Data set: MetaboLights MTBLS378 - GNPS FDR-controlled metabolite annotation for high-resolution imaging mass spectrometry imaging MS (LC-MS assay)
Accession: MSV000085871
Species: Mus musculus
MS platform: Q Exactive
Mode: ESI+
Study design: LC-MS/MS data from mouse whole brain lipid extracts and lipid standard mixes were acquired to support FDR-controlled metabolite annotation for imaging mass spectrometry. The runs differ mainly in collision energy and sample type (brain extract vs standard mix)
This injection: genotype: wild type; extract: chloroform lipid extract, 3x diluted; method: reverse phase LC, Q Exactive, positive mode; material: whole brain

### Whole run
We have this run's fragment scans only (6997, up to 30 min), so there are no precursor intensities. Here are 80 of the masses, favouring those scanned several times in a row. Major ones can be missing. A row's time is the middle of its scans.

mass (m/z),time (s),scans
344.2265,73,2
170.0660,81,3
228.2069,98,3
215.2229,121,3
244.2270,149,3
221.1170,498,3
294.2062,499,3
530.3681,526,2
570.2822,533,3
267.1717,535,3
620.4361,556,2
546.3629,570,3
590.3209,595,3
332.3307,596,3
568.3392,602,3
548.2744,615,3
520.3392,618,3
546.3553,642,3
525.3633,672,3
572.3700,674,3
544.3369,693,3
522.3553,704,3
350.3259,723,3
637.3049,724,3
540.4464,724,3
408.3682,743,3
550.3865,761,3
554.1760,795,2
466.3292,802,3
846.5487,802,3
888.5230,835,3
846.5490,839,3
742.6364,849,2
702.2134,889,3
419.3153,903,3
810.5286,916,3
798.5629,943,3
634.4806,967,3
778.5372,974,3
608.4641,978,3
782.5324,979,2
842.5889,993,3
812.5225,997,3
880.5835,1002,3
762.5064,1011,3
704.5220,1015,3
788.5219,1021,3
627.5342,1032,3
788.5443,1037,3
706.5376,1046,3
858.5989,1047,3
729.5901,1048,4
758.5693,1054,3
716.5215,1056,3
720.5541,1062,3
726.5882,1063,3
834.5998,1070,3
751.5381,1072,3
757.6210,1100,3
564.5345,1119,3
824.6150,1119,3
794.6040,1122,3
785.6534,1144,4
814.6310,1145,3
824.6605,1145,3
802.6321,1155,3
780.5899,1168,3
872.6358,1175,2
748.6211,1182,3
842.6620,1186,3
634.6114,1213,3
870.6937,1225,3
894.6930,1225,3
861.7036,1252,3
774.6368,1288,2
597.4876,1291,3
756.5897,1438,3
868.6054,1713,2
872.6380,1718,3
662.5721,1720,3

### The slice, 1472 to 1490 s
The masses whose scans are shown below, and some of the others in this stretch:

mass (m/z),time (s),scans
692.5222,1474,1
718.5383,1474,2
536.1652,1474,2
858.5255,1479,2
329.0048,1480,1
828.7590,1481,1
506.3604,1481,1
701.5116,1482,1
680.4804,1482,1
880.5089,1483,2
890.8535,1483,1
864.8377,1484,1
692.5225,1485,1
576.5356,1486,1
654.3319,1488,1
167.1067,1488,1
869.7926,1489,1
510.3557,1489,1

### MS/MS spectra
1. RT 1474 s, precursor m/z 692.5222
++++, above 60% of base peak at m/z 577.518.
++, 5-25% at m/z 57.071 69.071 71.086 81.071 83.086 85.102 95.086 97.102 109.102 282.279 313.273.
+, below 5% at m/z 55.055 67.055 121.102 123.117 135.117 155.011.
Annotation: Ion formula C37H75NO8P+; adduct and structure open.

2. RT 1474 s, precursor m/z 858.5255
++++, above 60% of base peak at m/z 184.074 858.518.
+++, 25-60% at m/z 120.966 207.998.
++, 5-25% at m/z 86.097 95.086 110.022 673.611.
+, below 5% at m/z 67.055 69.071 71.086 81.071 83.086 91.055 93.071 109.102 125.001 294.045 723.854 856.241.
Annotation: By mass alone: 95.086 C7H11+, 86.097 C5H12N+. No confident formula. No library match.

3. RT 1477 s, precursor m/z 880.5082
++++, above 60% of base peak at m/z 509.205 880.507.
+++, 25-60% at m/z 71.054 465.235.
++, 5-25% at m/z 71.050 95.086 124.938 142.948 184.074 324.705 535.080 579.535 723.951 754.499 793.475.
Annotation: By mass alone: 95.086 C7H11+, 71.050 C4H7O+. No confident formula. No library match.

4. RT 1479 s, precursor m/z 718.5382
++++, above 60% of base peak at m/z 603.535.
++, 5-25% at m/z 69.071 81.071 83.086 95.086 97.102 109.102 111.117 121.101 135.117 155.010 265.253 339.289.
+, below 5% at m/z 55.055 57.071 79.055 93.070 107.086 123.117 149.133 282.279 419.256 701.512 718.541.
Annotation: Ion formula C39H77NO8P+; adduct and structure open.

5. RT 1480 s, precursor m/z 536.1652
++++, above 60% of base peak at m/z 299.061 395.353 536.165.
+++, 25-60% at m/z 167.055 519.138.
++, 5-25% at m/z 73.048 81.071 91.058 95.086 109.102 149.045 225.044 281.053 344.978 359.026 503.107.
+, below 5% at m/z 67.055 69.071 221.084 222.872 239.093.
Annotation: By mass alone: 149.045 C5H9O5+, 109.102 C8H13+, 95.086 C7H11+, 81.071 C6H9+, 69.071 C5H9+. No confident formula. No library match.

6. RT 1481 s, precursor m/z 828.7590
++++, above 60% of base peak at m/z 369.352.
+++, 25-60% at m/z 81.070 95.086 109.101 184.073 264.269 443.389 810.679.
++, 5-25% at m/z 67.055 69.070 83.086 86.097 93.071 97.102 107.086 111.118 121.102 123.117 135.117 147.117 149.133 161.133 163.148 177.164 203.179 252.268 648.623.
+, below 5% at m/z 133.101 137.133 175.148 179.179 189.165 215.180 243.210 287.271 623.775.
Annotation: By mass alone: 163.148 C12H19+, 161.133 C12H17+, 149.133 C11H17+, 147.117 C11H15+, 135.117 C10H15+, 123.117 C9H15+, 121.102 C9H13+, 111.118 C8H15+, 109.101 C8H13+, 107.086 C8H11+, 97.102 C7H13+, 95.086 C7H11+, 93.071 C7H9+, 86.097 C5H12N+, 83.086 C6H11+, 81.070 C6H9+, 69.070 C5H9+, 67.055 C5H7+. No confident formula. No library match.

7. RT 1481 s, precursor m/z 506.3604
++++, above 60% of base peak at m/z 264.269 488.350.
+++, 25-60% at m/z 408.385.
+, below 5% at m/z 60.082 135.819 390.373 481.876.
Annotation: Probably CerP 26:1;O2, C26H52NO6P, as [M+H]+. (p = 0.80).
Assigned peaks: 488.350 = C26H51NO5P+ loss of H2O; 408.385 = C26H50NO2+ loss of H3PO4; 264.269 = C18H34N+

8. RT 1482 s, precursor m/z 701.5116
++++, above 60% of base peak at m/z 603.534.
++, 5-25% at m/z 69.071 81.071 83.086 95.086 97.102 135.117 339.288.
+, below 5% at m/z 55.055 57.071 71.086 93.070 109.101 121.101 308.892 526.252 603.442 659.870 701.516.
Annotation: Ion formula C39H74O8P+; adduct and structure open.

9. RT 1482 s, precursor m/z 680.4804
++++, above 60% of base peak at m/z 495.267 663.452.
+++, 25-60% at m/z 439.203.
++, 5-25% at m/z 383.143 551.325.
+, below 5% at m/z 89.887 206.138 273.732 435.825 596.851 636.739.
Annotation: Tentative composition C42H67NO4P+. The call may need more than this one scan.

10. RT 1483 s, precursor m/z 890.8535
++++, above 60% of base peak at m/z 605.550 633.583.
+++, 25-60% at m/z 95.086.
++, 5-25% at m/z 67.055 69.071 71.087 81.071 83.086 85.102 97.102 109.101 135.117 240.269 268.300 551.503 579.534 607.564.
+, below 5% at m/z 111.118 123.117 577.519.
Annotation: Tentative composition C57H112NO5+.
Assigned peaks: 633.583 = C41H77O4+; 605.550 = C39H73O4+; 577.519 = C37H69O4+; 268.300 = C18H38N+; 240.269 = C16H34N+; 135.117 = C10H15+; 123.117 = C9H15+; 109.101 = C8H13+; 97.102 = C7H13+; 95.086 = C7H11+; 85.102 = C6H13+; 83.086 = C6H11+; 81.071 = C6H9+; 71.087 = C5H11+; 69.071 = C5H9+; 67.055 = C5H7+

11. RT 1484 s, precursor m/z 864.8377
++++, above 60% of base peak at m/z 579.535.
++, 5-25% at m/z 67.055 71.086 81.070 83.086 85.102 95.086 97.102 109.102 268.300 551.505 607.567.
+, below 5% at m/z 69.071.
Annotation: Tentative composition C55H110NO5+.
Assigned peaks: 607.567 = C39H75O4+; 579.535 = C37H71O4+; 551.505 = C35H67O4+; 109.102 = C8H13+; 97.102 = C7H13+; 95.086 = C7H11+; 85.102 = C6H13+; 83.086 = C6H11+; 81.070 = C6H9+; 71.086 = C5H11+; 69.071 = C5H9+; 67.055 = C5H7+

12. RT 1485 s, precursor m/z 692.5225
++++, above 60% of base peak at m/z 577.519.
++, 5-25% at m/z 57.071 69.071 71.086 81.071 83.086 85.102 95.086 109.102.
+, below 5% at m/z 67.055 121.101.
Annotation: Ion formula C37H75NO8P+; adduct and structure open.

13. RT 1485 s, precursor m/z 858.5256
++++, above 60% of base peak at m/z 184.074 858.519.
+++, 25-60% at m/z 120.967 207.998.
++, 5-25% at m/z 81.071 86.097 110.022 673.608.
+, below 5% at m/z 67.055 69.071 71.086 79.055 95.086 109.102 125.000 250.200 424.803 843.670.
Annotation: By mass alone: 86.097 C5H12N+, 81.071 C6H9+. No confident formula. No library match.

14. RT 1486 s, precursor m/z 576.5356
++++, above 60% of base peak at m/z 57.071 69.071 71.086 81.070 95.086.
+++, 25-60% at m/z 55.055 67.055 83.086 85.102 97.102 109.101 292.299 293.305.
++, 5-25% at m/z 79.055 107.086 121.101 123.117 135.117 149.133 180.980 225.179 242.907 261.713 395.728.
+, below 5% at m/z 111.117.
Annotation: Likely formula C37H66O3 ([M+NH4]+, ion C37H70NO3+). (p = 0.73).
Assigned peaks: 149.133 = C11H17+; 135.117 = C10H15+; 123.117 = C9H15+; 121.101 = C9H13+; 111.117 = C8H15+; 109.101 = C8H13+; 107.086 = C8H11+; 97.102 = C7H13+; 95.086 = C7H11+; 85.102 = C6H13+; 83.086 = C6H11+; 81.070 = C6H9+; 79.055 = C6H7+; 71.086 = C5H11+; 69.071 = C5H9+; 67.055 = C5H7+; 57.071 = C4H9+; 55.055 = C4H7+
Chance of each structure for C37H66O3 [M+NH4]+: 0.07 Epomusenin A, CCCCCCCCCCCCC=CCCC1OC1CCCCCCCCCCCCCCC1=CC(C)OC1=O; 0.04 CCCCCCCCCCCCCCC1OC1CCC=CCCCCCCCCCCCCC1=CC(C)OC1=O (in silico); 0.89 something else

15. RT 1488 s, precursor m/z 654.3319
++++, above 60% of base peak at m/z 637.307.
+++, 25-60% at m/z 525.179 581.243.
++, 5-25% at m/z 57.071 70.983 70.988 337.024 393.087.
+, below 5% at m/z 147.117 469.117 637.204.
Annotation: Tentatively CC(C)(C)c1ccc(OP2(=O)OCC3(CO2)COP(=O)(Oc2ccc(C(C)(C)C)cc2C(C)(C)C)OC3)c(C(C)(C)C)c1 (C33H50O8P2, [M+NH4]+). (p = 0.64).
Assigned peaks: 637.307 = C33H51O8P2+ loss of NH3; 393.087 = C15H23O8P2+; 337.024 = C11H15O8P2+; 147.117 = C11H15+; 57.071 = C4H9+
Chance of each structure for C33H50O8P2 [M+NH4]+: 0.64 CC(C)(C)c1ccc(OP2(=O)OCC3(CO2)COP(=O)(Oc2ccc(C(C)(C)C)cc2C(C)(C)C)OC3)c(C(C)(C)C)c1; 0.36 something else

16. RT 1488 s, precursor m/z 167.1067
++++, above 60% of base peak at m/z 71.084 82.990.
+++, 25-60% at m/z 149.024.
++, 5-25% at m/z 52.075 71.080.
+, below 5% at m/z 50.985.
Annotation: Tentative composition C10H15O2+. Much of the strong signal is not assigned to this ion.

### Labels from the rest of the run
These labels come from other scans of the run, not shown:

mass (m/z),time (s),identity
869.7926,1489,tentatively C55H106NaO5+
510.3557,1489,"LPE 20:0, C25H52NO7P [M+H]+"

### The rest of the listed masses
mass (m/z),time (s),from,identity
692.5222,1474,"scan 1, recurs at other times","probably C37H75NO8P+ (perhaps background, or a peak's tail)"
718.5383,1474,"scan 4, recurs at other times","probably C39H77NO8P+ (perhaps background, or a peak's tail)"
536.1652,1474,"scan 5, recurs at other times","unknown (perhaps background, or a peak's tail)"
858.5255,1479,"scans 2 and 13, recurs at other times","unknown (perhaps background, or a peak's tail)"
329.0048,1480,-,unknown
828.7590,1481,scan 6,unknown
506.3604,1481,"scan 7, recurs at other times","likely CerP 26:1;O2, C26H52NO6P [M+H]+, often an added standard (perhaps background, or a peak's tail)"
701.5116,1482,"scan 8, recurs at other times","probably C39H74O8P+ (perhaps background, or a peak's tail)"
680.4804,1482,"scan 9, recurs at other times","tentatively C42H67NO4P+ (perhaps background, or a peak's tail)"
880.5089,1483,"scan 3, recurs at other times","unknown (perhaps background, or a peak's tail)"
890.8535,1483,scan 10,tentatively C57H112NO5+
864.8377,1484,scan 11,tentatively C55H110NO5+
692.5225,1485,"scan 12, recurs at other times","probably C37H75NO8P+ (perhaps background, or a peak's tail)"
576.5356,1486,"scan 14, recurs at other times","probably C37H66O3 [M+NH4]+ (perhaps background, or a peak's tail)"
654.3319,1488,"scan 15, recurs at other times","tentatively CC(C)(C)c1ccc(OP2(=O)OCC3(CO2)COP(=O)(Oc2ccc(C(C)(C)C)cc2C(C)(C)C)OC3)c(C(C)(C)C)c1, C33H50O8P2 [M+NH4]+, usually a lab contaminant (perhaps background, or a peak's tail)"
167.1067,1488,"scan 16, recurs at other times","tentatively C10H15O2+ (the spectrum may be mixed) (perhaps background, or a peak's tail)"